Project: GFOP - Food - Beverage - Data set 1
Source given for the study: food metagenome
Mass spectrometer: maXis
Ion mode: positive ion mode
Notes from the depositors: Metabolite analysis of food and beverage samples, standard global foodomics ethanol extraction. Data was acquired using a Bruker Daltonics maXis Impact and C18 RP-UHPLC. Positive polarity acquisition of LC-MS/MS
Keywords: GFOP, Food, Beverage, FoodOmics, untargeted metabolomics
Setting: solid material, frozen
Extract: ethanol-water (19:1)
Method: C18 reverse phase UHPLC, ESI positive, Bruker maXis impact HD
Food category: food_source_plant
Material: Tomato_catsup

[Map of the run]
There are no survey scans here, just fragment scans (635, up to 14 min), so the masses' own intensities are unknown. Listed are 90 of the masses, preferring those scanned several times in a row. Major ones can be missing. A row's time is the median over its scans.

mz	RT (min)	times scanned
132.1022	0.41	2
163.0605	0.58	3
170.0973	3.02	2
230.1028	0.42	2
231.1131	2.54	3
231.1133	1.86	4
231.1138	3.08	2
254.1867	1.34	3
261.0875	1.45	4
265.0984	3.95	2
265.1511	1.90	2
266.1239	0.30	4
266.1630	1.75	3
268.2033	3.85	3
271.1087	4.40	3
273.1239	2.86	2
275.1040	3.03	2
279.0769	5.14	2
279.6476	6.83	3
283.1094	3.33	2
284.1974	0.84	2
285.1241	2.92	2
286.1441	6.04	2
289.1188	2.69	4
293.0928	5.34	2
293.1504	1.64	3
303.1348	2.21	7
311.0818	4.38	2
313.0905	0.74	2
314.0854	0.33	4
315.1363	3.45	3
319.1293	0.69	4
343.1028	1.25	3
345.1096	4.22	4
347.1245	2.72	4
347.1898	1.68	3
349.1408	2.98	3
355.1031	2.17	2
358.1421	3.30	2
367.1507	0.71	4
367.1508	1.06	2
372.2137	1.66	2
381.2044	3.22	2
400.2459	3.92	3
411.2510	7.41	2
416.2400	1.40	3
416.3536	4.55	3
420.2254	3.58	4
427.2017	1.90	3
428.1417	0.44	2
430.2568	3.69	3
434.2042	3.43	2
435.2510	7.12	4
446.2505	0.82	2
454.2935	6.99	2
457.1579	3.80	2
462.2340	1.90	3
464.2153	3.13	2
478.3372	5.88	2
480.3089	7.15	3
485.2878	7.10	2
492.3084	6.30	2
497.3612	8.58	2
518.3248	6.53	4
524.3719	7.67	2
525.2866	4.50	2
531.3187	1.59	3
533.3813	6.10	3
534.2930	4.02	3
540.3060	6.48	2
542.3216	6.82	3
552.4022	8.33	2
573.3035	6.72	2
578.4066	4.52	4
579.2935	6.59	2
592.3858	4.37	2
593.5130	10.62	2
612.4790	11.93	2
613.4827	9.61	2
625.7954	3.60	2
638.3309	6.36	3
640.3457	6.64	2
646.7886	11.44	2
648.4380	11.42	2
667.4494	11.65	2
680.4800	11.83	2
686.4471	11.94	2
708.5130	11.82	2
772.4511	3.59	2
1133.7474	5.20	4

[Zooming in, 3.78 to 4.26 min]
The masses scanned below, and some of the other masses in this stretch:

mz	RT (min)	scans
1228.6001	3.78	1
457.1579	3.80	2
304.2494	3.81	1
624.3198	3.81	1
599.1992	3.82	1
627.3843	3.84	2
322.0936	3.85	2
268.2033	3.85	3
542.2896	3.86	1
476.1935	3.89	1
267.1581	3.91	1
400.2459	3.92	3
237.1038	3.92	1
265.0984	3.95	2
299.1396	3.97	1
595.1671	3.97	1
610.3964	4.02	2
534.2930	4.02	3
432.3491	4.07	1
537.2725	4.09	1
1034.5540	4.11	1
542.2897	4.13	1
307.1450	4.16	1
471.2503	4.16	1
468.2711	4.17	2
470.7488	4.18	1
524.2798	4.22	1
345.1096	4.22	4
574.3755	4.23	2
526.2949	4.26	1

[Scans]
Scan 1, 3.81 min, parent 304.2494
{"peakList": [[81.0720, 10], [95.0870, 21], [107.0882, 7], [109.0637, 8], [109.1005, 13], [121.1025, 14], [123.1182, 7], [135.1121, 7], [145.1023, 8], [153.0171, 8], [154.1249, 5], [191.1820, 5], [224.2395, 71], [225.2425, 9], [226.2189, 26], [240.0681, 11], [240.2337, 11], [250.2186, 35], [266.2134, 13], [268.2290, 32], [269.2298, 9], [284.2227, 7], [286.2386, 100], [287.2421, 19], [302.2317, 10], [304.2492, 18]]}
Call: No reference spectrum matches. Formula: undetermined. Mass differences fit H2O to 286.2386, 2 H2O to 268.2290, 3 H2O to 250.2186, CH2O2 + H2O to 240.2337.

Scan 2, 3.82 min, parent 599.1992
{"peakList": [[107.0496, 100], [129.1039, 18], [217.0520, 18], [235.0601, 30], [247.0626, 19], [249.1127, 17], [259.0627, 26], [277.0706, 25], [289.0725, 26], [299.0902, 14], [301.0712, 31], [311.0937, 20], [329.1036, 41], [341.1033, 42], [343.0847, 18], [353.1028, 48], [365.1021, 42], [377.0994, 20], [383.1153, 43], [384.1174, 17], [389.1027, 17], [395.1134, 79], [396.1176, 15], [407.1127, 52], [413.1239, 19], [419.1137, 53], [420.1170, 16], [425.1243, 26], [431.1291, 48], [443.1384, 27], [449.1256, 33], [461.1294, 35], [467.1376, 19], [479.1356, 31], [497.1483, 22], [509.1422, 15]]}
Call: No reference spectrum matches. Formula: undetermined. By mass alone: 107.0496 C7H7O+.

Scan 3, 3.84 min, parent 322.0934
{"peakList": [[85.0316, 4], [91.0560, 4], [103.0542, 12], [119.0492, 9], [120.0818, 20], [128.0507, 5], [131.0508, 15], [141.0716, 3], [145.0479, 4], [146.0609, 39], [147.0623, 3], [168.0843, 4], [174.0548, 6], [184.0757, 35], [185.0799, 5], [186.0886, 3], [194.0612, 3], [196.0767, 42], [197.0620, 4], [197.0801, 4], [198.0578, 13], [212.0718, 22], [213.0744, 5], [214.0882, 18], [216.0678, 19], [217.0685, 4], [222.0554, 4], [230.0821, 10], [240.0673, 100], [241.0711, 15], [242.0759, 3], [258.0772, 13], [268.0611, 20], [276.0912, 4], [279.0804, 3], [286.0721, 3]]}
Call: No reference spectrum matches. Formula: undetermined. Mass differences fit 3 H2O to 268.0611, CH2O2 + H2O to 258.0772, C6H8O6 to 146.0609. By mass alone: 128.0507 C9H6N+, 120.0818 C8H10N+, 103.0542 C8H7+.

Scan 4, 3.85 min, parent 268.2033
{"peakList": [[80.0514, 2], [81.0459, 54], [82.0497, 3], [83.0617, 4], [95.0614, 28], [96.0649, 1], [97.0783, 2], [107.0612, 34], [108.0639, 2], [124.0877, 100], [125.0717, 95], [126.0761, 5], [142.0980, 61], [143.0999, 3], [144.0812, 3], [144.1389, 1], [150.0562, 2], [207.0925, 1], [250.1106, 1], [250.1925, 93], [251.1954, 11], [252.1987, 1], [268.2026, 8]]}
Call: Tentatively CCCCCCCC(=O)NC(CO)Cc1cnc[nH]1 (C14H25N3O2, [M+H]+). Estimated probability 0.64. Likely class: Fatty Acyls.
Peak assignments: 81.0459 C4H5N2+ loss of C10H21NO2 | 95.0614 C5H7N2+ loss of C9H19NO2 | 107.0612 C6H7N2+ loss of C8H19NO2 | 124.0877 C6H10N3+ loss of C8H16O2 | 125.0717 C6H9N2O+ loss of C8H17NO | 142.0980 C6H12N3O+ loss of C8H14O | 250.1925 C14H24N3O+ loss of H2O | 268.2026 C14H26N3O2+ precursor
Chance of each structure for C14H25N3O2 [M+H]+: CCCCCCCC(=O)NC(CO)Cc1cnc[nH]1, p=64% | not listed, p=36%

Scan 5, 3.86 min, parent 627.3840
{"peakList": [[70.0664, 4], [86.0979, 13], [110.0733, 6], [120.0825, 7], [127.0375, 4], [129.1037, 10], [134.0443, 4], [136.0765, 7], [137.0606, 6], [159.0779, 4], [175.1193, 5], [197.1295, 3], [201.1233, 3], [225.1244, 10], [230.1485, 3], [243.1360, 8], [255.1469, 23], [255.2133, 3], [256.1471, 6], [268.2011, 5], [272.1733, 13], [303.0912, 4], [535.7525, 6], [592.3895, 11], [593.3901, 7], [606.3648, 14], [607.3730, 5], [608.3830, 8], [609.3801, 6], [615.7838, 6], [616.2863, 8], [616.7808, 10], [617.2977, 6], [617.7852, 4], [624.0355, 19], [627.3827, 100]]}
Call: Tentative composition C28H51N8O8+. A better scan would help confirm this.

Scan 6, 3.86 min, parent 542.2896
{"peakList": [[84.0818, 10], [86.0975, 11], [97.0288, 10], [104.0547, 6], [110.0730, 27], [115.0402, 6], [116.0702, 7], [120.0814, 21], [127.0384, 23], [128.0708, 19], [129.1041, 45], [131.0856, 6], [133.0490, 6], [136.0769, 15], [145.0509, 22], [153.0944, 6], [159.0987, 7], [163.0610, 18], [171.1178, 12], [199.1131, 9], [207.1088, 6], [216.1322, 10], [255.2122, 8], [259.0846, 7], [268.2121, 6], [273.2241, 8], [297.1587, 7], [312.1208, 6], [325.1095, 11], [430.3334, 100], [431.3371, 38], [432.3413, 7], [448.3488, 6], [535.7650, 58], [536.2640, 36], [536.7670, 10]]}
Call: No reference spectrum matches. Formula: undetermined. By mass alone: 171.1178 C13H15+, 136.0769 C8H10NO+, 131.0856 C10H11+, 120.0814 C8H10N+, 115.0402 C5H7O3+, 97.0288 C5H5O2+, 86.0975 C5H12N+, 84.0818 C5H10N+.

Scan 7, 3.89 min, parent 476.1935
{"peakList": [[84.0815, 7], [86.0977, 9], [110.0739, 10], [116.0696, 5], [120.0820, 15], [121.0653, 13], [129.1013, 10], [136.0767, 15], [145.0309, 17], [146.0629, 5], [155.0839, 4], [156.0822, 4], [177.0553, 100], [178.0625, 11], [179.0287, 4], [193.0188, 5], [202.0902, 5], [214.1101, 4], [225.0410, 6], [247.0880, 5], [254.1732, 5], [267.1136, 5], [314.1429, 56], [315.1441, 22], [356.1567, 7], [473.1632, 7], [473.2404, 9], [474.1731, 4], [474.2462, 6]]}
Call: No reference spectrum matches. Formula: undetermined. By mass alone: 136.0767 C8H10NO+, 121.0653 C8H9O+, 120.0820 C8H10N+, 84.0815 C5H10N+.

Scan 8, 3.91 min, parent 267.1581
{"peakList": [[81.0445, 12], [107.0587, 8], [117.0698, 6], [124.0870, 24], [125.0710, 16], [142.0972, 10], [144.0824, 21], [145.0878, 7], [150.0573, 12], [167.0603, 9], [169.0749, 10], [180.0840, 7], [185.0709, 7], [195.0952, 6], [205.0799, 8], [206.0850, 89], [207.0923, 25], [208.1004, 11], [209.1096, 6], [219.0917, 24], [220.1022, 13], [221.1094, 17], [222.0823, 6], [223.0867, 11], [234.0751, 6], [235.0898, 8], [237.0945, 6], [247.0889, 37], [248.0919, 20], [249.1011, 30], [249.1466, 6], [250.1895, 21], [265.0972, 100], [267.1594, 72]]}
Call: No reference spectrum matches. Formula: undetermined. By mass alone: 124.0870 C6H10N3+, 117.0698 C9H9+, 81.0445 C4H5N2+.

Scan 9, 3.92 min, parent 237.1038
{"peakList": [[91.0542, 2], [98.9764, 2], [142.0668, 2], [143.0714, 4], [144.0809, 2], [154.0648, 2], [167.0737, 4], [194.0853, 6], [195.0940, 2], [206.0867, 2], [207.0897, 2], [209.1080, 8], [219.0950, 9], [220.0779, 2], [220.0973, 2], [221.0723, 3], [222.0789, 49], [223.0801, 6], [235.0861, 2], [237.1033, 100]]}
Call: Tentatively 7,12-dihydro-6H-indolo[2,3-a]quinolizin-4-one, O=c1cccc2n1CCc1c-2[nH]c2ccccc12 (C15H12N2O, [M+H]+). Estimated probability 0.54.
Peak assignments: 144.0809 C10H10N+ loss of C5H3NO | 154.0648 C11H8N+ loss of C4H5NO | 194.0853 C13H10N2+• | 209.1080 C14H13N2+ loss of CO | 221.0723 C14H9N2O+ loss of CH4 | 222.0789 C14H10N2O+• | 237.1033 C15H13N2O+ precursor
Chance of each structure for C15H12N2O [M+H]+: 7,12-dihydro-6H-indolo[2,3-a]quinolizin-4-one, O=c1cccc2n1CCc1c-2[nH]c2ccccc12, p=54% | CN1c2cccc3c2N2c4c(cccc4O3)CC12, p=3% | not listed, p=43%

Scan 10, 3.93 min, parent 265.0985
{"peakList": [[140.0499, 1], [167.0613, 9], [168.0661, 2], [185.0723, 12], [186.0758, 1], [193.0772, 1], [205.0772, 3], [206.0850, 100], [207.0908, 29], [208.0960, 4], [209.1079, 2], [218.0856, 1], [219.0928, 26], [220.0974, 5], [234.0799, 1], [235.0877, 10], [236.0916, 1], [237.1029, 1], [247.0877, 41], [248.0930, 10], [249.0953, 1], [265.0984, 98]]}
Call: [M+H]+ of C16H12N2O2, probably Perlolyrine, OCc1ccc(-c2nccc3c2[nH]c2ccccc23)o1. Estimated probability 0.74.
Peak assignments: 167.0613 C11H7N2+ (piece *c1nccc2c1[nH]c1ccccc12) | 185.0723 C11H9N2O+ loss of C5H4O | 206.0850 C14H10N2+• | 219.0928 C15H11N2+ loss of CH2O2 | 235.0877 C15H11N2O+ loss of CH2O | 247.0877 C16H11N2O+ loss of H2O | 265.0984 C16H13N2O2+ precursor
Chance of each structure for C16H12N2O2 [M+H]+: Perlolyrine, OCc1ccc(-c2nccc3c2[nH]c2ccccc23)o1, p=74% | not listed, p=26%

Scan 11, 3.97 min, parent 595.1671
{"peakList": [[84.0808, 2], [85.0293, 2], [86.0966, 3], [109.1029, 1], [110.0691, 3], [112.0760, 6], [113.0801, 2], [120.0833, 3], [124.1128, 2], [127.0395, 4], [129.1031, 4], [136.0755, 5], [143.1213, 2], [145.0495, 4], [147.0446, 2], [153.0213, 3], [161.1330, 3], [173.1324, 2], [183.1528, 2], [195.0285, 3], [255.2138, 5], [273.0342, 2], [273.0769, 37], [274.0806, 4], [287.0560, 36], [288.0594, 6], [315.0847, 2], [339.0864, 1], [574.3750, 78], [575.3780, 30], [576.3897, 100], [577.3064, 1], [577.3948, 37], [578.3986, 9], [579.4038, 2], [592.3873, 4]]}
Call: Tentative composition C27H31O15+. Some main peaks are unassigned, so the spectrum may be mixed.

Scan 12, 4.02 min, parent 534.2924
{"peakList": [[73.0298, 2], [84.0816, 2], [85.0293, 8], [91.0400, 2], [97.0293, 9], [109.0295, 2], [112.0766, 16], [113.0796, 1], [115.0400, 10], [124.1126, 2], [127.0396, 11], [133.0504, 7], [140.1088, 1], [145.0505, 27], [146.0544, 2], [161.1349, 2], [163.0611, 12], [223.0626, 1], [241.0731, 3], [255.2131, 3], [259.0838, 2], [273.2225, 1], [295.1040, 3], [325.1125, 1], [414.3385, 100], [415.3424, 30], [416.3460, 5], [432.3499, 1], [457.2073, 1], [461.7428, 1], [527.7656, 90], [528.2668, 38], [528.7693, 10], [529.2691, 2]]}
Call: Tentative composition C25H44NO11+. Some main peaks are unassigned, so the spectrum may be mixed.

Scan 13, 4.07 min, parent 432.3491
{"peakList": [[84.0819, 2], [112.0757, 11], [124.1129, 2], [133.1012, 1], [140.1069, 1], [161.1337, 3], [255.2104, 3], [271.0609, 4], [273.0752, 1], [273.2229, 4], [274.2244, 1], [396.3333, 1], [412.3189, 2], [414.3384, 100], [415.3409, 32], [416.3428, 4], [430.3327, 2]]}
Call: [M+H]+ of C27H45NO3; a weak lead is CC1CNC2C(C)C3C(CC4C5CCC6CC(O)CCC6(C)C5CCC43C)OC2(O)C1 or something close to it. Estimated probability 0.51. Likely class: Steroids and steroid derivatives.
Peak assignments: 112.0757 C6H10NO+ | 273.2229 C19H29O+ loss of C8H17NO2 | 414.3384 C27H44NO2+ loss of H2O
Chance of each structure for C27H45NO3 [M+H]+: CC1CNC2C(C)C3C(CC4C5CCC6CC(O)CCC6(C)C5CCC43C)OC2(O)C1, p=35% | CC1CNC2(CC1O)OC1CC3C4CCC5CC(O)CCC5(C)C4CCC3(C)C1C2C, p=6% | Peimine, CC1CCC2N(C1)CC1C3CC4C(CC(O)C5CC(O)CCC54C)C3CCC1C2(C)O, p=3% | not listed, p=56%

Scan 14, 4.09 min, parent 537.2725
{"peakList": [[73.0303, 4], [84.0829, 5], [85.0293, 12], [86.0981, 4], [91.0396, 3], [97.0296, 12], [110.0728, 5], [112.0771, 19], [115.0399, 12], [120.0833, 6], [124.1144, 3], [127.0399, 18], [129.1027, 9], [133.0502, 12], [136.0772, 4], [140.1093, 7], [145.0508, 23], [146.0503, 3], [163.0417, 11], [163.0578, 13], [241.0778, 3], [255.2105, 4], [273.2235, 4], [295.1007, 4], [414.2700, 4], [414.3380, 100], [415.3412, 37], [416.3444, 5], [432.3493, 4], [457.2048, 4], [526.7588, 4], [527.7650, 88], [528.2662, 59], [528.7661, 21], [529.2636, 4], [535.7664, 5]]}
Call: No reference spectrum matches. Formula: undetermined. By mass alone: 133.0502 C5H9O4+, 129.1027 C6H13N2O+, 127.0399 C6H7O3+, 115.0399 C5H7O3+, 85.0293 C4H5O2+.

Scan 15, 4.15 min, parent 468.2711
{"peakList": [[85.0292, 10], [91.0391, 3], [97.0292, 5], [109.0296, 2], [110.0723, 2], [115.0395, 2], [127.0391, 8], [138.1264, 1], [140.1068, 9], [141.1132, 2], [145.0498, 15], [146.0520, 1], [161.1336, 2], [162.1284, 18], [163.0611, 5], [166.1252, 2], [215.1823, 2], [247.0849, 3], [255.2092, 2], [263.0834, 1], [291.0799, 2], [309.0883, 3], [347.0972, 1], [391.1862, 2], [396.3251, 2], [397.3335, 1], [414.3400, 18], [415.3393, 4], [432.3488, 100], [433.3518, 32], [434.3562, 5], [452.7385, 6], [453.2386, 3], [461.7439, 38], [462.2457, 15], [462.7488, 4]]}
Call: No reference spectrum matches. Formula: undetermined. By mass alone: 162.1284 C11H16N+, 85.0292 C4H5O2+.

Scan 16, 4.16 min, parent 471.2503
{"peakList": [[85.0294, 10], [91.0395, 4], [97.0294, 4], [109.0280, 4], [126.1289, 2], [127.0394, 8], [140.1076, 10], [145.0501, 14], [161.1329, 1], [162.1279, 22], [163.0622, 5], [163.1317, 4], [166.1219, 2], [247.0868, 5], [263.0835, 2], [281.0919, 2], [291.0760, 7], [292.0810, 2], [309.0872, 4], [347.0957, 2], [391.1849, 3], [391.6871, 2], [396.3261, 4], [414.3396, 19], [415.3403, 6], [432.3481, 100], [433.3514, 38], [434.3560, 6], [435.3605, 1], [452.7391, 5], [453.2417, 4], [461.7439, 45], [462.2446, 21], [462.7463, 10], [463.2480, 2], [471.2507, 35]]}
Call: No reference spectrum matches. Formula: undetermined. By mass alone: 162.1279 C11H16N+, 140.1076 C8H14NO+, 127.0394 C6H7O3+, 85.0294 C4H5O2+.

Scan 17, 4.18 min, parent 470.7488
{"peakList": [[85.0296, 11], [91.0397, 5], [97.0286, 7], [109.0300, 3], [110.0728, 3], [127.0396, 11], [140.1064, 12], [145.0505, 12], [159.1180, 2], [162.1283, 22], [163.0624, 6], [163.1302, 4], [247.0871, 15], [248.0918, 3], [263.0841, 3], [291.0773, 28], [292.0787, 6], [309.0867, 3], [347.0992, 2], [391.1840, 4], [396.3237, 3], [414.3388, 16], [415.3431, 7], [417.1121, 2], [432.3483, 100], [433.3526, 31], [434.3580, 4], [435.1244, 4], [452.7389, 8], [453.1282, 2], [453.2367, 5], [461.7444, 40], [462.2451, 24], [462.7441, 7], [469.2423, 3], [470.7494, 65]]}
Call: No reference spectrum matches. Formula: undetermined. By mass alone: 162.1283 C11H16N+, 127.0396 C6H7O3+, 91.0397 C3H7O3+.

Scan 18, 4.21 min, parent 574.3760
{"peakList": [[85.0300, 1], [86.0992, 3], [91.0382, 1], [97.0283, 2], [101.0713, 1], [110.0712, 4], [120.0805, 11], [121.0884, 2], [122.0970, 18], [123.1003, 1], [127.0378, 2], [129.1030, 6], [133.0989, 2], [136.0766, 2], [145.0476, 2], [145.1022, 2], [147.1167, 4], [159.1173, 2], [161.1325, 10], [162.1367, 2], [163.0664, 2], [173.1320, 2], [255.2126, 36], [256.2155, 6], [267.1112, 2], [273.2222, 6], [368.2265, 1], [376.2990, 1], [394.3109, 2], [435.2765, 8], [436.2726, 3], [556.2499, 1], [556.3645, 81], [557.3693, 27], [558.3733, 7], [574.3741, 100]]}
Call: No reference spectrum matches. Formula: undetermined. By mass alone: 161.1325 C12H17+, 129.1030 C6H13N2O+, 122.0970 C8H12N+, 120.0805 C8H10N+.

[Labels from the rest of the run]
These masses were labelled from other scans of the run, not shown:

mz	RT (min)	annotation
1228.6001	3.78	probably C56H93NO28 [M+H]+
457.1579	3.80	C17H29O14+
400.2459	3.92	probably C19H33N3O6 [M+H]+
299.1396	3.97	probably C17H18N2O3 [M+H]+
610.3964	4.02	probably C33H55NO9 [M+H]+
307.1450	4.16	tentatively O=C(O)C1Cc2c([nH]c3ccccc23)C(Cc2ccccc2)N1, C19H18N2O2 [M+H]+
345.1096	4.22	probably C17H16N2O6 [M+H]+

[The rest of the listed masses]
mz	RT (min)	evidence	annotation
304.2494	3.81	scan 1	unknown
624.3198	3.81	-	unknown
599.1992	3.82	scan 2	unknown
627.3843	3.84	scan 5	tentatively C28H51N8O8+
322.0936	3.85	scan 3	unknown
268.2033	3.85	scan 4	tentatively CCCCCCCC(=O)NC(CO)Cc1cnc[nH]1, C14H25N3O2 [M+H]+
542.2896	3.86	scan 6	unknown
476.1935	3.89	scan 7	unknown
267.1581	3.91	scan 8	unknown
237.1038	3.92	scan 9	tentatively 7,12-dihydro-6H-indolo[2,3-a]quinolizin-4-one, C15H12N2O [M+H]+
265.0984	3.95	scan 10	likely Perlolyrine, C16H12N2O2 [M+H]+
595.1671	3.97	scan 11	tentatively C27H31O15+ (the spectrum may be mixed)
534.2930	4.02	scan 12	tentatively C25H44NO11+ (the spectrum may be mixed)
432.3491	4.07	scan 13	tentatively CC1CNC2C(C)C3C(CC4C5CCC6CC(O)CCC6(C)C5CCC43C)OC2(O)C1 or an isomer, C27H45NO3 [M+H]+
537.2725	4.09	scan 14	unknown
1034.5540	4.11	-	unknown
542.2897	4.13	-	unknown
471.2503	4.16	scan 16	unknown
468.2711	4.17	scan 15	unknown
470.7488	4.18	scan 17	unknown
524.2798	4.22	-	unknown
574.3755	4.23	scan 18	unknown
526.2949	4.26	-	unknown